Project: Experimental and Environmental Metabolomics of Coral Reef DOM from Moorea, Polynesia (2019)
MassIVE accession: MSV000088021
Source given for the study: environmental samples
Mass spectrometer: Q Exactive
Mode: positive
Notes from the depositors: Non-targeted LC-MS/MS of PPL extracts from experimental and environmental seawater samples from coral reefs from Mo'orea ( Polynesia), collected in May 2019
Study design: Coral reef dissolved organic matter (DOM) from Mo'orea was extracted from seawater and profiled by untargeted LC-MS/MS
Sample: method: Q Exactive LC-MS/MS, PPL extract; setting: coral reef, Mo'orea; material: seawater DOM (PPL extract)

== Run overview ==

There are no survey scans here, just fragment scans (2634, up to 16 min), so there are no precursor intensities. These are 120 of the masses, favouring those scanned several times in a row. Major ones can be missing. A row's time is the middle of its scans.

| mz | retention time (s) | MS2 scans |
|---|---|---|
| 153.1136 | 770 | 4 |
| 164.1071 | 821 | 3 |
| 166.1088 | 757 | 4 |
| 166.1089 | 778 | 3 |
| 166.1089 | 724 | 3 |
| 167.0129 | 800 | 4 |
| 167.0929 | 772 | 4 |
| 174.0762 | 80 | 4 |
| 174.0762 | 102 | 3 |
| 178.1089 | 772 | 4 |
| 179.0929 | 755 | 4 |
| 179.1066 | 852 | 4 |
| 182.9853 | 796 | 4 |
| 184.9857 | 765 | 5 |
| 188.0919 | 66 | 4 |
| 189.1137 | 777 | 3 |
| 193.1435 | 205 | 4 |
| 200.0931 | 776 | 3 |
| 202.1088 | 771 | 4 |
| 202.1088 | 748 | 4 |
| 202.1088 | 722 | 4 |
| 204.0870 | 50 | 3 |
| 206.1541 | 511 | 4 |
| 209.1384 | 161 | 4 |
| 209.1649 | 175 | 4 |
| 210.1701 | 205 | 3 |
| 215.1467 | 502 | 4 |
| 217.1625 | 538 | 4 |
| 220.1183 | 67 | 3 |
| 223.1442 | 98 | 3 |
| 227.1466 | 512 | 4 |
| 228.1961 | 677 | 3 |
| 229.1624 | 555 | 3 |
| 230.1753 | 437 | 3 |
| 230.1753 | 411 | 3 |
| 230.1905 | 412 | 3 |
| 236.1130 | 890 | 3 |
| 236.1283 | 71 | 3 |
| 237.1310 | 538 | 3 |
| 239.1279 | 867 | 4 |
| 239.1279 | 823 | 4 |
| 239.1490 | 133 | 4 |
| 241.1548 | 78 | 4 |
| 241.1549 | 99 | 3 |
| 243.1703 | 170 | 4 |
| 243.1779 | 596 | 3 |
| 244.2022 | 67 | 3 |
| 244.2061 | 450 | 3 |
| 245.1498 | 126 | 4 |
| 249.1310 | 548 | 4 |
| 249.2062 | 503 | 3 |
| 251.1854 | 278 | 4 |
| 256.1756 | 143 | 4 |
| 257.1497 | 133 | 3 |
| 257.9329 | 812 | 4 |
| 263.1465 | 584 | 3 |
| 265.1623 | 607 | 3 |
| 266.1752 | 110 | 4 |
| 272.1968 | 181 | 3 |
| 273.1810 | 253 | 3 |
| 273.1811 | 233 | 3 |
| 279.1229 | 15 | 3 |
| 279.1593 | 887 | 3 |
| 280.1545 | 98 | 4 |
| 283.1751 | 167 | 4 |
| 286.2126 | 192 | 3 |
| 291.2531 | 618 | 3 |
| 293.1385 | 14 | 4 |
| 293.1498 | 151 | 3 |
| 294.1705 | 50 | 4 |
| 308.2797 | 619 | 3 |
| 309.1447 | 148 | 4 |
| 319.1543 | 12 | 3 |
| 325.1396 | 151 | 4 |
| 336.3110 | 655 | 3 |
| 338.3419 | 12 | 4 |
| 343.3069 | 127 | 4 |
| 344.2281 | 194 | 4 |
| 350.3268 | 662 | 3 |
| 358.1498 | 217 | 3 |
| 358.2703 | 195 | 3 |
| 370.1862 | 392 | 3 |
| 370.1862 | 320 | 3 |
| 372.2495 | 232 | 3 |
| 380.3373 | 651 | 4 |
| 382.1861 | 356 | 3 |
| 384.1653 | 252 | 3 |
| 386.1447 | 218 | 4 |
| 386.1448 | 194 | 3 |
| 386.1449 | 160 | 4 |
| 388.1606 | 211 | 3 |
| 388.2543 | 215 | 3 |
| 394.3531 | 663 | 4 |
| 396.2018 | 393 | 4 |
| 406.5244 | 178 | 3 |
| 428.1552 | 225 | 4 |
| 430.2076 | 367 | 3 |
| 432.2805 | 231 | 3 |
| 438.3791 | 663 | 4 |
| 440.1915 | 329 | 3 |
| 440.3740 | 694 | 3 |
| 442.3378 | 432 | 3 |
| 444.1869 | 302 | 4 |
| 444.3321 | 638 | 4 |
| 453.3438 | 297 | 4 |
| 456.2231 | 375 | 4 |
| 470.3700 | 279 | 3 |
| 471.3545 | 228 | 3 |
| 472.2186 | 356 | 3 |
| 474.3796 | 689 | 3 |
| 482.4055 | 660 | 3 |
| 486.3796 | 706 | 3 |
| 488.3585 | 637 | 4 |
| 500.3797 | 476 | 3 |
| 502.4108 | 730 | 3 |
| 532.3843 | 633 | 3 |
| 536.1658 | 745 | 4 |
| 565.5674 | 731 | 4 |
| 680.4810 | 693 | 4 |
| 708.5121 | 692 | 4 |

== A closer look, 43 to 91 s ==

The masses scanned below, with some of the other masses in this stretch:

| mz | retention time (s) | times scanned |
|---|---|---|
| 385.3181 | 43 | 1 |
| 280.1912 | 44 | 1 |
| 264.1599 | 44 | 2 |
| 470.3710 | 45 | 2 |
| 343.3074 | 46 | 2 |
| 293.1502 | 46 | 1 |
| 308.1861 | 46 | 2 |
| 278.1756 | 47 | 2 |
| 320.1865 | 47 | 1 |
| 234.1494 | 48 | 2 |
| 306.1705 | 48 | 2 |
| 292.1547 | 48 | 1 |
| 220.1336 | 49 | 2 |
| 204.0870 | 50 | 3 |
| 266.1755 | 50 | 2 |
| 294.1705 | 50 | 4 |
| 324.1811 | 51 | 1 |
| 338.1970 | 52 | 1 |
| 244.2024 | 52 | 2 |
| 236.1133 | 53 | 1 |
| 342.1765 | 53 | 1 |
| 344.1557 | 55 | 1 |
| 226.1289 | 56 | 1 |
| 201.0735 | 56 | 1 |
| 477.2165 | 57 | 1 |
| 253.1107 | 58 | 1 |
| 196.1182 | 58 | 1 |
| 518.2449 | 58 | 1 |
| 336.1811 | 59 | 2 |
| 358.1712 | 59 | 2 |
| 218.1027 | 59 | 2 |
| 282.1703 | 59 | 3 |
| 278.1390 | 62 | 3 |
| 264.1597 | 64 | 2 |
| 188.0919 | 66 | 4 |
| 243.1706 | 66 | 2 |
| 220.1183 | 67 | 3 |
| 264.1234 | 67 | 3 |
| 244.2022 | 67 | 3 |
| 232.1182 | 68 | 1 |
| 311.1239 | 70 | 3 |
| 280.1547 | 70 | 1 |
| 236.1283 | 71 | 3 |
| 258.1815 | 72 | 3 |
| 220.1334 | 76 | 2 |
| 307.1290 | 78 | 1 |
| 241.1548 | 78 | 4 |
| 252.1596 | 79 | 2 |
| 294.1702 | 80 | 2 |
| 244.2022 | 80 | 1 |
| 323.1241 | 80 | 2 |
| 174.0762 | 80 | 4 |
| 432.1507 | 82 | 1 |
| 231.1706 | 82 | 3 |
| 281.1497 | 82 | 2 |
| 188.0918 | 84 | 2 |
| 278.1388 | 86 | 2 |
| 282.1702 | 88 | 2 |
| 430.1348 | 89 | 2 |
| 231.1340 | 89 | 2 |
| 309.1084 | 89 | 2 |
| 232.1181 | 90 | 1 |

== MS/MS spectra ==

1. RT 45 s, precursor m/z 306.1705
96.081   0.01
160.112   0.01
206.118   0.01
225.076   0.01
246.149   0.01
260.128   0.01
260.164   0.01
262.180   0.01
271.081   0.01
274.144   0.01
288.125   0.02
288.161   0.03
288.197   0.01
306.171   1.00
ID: Mass differences fit H2O to 288.161, CH2O2 to 260.164, C2H4O2 to 246.149, C6H10O4 to 160.112. The ion is C17H24NO4+.

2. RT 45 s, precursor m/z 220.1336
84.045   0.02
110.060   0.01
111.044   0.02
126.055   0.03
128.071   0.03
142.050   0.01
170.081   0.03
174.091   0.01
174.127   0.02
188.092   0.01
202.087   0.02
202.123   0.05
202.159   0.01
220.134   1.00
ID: Mass differences fit H2O to 202.123, CH2O2 to 174.127, C2H6O to 174.091. C13H18NO2+; most likely C13H17NO2 as [M+H]+. No structure assigned.

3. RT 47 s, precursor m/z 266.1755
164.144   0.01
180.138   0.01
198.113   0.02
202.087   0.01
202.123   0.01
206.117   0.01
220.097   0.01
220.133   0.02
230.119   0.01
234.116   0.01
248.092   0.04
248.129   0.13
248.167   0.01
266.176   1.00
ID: Mass differences fit C2H6O to 220.133, C5H8 to 198.113. The ion is C15H24NO3+. A better scan would help confirm this.

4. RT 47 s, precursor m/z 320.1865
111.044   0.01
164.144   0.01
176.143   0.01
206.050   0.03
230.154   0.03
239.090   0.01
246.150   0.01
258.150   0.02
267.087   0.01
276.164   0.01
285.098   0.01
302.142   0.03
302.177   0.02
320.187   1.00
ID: Mass differences fit H2O to 302.177. Ion formula probably C18H26NO4+.

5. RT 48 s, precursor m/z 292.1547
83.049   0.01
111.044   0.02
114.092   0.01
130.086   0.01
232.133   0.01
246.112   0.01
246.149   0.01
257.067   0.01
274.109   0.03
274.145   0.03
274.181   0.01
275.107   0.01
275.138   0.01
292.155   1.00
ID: Mass differences fit H2O to 274.145, CH2O2 to 246.149, C2H4O2 to 232.133. The ion is C16H22NO4+.

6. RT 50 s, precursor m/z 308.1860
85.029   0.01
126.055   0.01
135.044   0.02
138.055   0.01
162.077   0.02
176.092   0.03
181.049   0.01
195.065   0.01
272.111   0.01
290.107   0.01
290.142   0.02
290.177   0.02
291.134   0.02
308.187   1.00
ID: The ion is C17H26NO4+. A better scan would help confirm this.

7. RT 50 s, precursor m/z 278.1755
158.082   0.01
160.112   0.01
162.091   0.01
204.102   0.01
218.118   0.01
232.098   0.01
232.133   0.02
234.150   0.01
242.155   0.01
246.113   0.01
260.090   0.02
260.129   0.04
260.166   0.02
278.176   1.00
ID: Mass differences fit H2O to 260.166, 2 H2O to 242.155, C2H6O to 232.133. Ion formula probably C16H24NO3+.

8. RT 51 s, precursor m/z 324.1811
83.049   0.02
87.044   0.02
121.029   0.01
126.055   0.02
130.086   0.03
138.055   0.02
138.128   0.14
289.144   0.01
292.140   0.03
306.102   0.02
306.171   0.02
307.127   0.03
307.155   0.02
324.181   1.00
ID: Mass differences fit NH3 to 307.155, H2O to 306.171, H2O + NH3 to 289.144. Ion formula probably C17H26NO5+.

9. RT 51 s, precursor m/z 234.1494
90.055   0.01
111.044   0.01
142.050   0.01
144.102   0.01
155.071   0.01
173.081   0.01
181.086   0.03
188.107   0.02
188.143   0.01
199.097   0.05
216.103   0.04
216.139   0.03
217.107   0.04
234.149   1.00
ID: Mass differences fit H2O to 216.139, CH2O2 to 188.143, C2H6O to 188.107. Ion formula probably C14H20NO2+. A better scan would help confirm this.

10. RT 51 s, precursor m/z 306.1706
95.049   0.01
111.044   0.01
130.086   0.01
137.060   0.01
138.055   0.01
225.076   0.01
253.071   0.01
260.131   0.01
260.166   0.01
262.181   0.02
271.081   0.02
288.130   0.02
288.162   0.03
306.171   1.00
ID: Mass differences fit CO2 to 262.181, CH2O2 to 260.166. The ion is C17H24NO4+. A better scan would help confirm this.

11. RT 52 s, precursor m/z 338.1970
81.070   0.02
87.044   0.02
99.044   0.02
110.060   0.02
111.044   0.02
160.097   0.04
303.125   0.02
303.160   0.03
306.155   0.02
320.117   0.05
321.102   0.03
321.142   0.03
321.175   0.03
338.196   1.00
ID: Mass differences fit H2O + NH3 to 303.160. Ion formula probably C18H28NO5+. A better scan would help confirm this.

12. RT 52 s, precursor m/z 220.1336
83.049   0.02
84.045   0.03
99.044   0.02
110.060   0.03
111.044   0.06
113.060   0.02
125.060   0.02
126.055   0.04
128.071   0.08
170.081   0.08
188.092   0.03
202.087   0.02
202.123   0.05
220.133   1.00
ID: Mass differences fit H2O to 202.123. C13H18NO2+; most likely C13H17NO2 as [M+H]+. No structure assigned.

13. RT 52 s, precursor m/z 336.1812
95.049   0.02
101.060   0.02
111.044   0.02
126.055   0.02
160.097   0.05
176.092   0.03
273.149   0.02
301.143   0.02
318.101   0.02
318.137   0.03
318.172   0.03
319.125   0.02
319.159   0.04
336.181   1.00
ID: Mass differences fit H2O + NH3 to 301.143. The ion is C18H26NO5+. A better scan would help confirm this.
Structure candidates for C18H22O5 [M+NH4]+, most likely first:
0.21 Zearalenone, CC1CCCC(=O)CCCC=Cc2cc(O)cc(O)c2C(=O)O1
0.06 Eurycolactone D, CC1CC(=O)C2(C)C1=CC(=O)C1(C)C3C(=O)OC(C3C)C(O)C21
0.73 something else

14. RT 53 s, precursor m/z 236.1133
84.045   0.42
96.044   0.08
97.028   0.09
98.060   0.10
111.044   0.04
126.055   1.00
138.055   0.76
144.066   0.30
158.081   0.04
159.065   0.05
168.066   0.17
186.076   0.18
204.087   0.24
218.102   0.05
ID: Mass differences fit CH4O to 204.087. Likely Methyl 2-acetamido-2-deoxy-glucopyranoside, COC1OC(CO)C(O)C(O)C1NC(C)=O or a close isomer (C9H17NO6, [M+H]+). Likely class: Organooxygen compounds.
Structure candidates for C9H17NO6 [M+H]+, most likely first:
0.29 Methyl 2-acetamido-2-deoxy-glucopyranoside, COC1OC(CO)C(O)C(O)C1NC(C)=O
0.04 COC1OC(CO)C(O)C(NC(C)=O)C1O
0.03 COC1OC(C(O)CO)C(O)C1NC(C)=O
0.64 something else

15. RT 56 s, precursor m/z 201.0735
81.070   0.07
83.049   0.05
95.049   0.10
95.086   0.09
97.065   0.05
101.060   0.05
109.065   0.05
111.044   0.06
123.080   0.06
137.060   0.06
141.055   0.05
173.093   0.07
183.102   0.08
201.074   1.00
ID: C7H14NaO5+; most likely C7H14O5 as [M+Na]+. No structure assigned.

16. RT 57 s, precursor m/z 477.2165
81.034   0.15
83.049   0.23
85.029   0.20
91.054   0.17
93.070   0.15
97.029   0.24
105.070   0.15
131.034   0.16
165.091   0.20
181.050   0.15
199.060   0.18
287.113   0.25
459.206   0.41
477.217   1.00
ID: Mass differences fit H2O to 459.206. By mass alone: 131.034 C5H7O4+, 97.029 C5H5O2+, 91.054 C7H7+, 85.029 C4H5O2+, 83.049 C5H7O+. Possible markers: 91.054 (benzyl or tropylium). Formula candidates: C22H37O9S+, score 0.17; C17H34N4NaO10+, score 0.10.

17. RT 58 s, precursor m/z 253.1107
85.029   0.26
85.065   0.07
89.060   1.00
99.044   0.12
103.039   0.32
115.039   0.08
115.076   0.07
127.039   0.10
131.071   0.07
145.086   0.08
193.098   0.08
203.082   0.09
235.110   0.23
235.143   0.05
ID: By mass alone: 145.086 C7H13O3+, 131.071 C6H11O3+, 115.076 C6H11O2+, 103.039 C4H7O3+, 89.060 C4H9O2+. Possible markers: 89.060 (polyethylene glycol unit). Formula candidates: C10H21O5S+, score 0.12.

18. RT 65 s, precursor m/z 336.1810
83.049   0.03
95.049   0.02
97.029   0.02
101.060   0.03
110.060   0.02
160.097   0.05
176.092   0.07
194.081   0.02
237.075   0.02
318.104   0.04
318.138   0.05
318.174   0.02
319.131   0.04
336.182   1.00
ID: Ion formula probably C18H26NO5+. A better scan would help confirm this.

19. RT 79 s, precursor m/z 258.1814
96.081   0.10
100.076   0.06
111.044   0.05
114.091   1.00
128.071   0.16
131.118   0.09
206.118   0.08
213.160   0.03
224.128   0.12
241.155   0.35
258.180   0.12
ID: C12H24N3O3+; most likely C12H23N3O3 as [M+H]+. No structure assigned. Likely class: Fatty Acyls.
Structure candidates for C12H23N3O3 [M+H]+, most likely first:
0.18 NC(=O)CCCCCNC(=O)CCCCC(N)=O (in silico)
0.82 something else

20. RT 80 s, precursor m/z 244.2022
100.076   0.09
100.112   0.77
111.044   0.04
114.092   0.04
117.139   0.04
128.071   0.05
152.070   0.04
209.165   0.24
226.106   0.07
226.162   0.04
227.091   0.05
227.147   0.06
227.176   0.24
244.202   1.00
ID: C12H26N3O2+; most likely C12H25N3O2 as [M+H]+. No structure assigned.
Structure candidates for C12H25N3O2 [M+H]+, most likely first:
0.52 N'-(6-aminohexyl)hexanediamide, NCCCCCCNC(=O)CCCCC(N)=O
0.48 something else

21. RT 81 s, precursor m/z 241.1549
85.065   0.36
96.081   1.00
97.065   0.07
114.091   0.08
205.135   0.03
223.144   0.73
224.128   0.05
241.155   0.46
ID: The ion is C12H21N2O3+.

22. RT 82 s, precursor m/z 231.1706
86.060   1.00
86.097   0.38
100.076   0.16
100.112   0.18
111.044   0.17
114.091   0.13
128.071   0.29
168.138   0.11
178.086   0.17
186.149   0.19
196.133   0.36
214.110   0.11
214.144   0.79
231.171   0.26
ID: C11H23N2O3+; most likely C11H22N2O3 as [M+H]+. No structure assigned.

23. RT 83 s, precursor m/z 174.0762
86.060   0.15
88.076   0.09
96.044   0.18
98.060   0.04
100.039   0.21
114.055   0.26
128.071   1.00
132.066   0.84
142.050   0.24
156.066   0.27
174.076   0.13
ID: C7H12NO4+; most likely C7H11NO4 as [M+H]+. No structure assigned. Likely class: Carboxylic acids and derivatives.

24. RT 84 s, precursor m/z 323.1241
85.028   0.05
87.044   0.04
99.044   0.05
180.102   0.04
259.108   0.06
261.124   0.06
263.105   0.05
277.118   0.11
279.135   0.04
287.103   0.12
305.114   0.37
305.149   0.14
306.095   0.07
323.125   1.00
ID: The ion is C15H19N2O6+.

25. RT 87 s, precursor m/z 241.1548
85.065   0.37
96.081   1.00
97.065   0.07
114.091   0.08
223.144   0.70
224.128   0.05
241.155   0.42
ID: The ion is C12H21N2O3+.

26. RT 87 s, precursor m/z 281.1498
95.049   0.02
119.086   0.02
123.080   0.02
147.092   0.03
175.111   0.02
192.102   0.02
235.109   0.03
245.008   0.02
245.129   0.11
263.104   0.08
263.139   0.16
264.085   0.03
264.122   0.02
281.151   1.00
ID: The ion is C14H21N2O4+.

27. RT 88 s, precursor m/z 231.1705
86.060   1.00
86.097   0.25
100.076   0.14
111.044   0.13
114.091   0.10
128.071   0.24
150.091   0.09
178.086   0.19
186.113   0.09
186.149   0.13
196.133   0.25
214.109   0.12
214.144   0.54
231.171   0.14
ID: C11H23N2O3+; most likely C11H22N2O3 as [M+H]+. No structure assigned.

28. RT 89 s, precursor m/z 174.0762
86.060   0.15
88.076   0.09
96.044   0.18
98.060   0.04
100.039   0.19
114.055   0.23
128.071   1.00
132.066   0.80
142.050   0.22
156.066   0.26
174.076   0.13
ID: C7H12NO4+; most likely C7H11NO4 as [M+H]+. No structure assigned. Likely class: Carboxylic acids and derivatives.

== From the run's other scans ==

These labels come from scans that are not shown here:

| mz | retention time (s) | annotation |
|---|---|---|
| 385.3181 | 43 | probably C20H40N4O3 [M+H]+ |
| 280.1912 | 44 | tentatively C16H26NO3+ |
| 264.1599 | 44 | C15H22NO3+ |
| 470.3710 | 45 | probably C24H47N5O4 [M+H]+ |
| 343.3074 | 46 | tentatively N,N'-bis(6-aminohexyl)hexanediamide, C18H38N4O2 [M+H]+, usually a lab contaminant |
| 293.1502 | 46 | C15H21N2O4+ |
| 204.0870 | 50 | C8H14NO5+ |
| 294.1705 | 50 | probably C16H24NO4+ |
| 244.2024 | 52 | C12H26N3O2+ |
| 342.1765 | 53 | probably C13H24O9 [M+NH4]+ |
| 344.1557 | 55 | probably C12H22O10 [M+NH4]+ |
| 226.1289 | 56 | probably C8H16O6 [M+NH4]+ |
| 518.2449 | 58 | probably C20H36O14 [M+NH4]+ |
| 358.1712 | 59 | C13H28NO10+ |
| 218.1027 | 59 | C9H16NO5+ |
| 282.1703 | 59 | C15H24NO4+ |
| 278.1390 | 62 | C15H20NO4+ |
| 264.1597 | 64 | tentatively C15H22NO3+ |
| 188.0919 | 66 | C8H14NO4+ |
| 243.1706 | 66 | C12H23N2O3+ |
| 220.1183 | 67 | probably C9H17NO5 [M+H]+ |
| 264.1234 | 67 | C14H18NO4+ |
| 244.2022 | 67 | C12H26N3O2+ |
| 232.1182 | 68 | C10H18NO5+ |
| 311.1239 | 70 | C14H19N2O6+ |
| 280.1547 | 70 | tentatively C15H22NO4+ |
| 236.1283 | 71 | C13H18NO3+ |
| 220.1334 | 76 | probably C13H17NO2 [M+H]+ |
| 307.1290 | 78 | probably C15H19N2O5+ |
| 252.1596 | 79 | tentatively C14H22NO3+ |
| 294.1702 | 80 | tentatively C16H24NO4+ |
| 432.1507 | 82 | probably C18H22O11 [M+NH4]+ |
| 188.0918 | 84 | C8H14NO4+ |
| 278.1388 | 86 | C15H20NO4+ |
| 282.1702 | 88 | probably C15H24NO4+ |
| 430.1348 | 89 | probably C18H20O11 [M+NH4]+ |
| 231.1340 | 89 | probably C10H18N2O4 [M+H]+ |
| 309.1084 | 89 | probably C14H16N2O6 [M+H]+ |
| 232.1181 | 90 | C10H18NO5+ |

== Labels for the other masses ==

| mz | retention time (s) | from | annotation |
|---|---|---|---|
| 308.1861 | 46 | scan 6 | probably C17H26NO4+ |
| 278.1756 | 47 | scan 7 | tentatively C16H24NO3+ |
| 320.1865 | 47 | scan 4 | tentatively C18H26NO4+ |
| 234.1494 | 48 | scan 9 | tentatively C14H20NO2+ |
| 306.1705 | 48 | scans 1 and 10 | probably C17H24NO4+ |
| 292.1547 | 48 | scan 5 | C16H22NO4+ |
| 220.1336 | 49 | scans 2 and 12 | probably C13H17NO2 [M+H]+ |
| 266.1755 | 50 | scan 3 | probably C15H24NO3+ |
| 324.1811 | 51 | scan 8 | tentatively C17H26NO5+ |
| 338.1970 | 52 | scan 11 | tentatively C18H28NO5+ |
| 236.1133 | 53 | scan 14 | likely Methyl 2-acetamido-2-deoxy-glucopyranoside or an isomer, C9H17NO6 [M+H]+ |
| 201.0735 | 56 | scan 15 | probably C7H14O5 [M+Na]+ |
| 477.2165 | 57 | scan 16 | unlabelled |
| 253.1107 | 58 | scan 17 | unlabelled |
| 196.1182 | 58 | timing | probably [M+NH4]+ of the molecule that gives 201.0735 (C7H14O5) |
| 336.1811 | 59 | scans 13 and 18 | probably C18H26NO5+ |
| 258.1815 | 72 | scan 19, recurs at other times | probably C12H23N3O3 [M+H]+ (perhaps background, or a peak's tail) |
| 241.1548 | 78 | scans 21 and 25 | C12H21N2O3+ |
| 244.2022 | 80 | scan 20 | probably C12H25N3O2 [M+H]+ |
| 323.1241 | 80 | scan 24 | C15H19N2O6+ |
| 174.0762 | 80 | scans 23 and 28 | probably C7H11NO4 [M+H]+ |
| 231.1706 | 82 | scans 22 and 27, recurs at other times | probably C11H22N2O3 [M+H]+ (perhaps background, or a peak's tail) |
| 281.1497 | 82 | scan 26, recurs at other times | C14H21N2O4+ (perhaps background, or a peak's tail) |

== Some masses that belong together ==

- At 56 s, 2 masses probably come from one molecule, C7H14O5: 201.0735 [M+Na]+ and 196.1182 [M+NH4]+.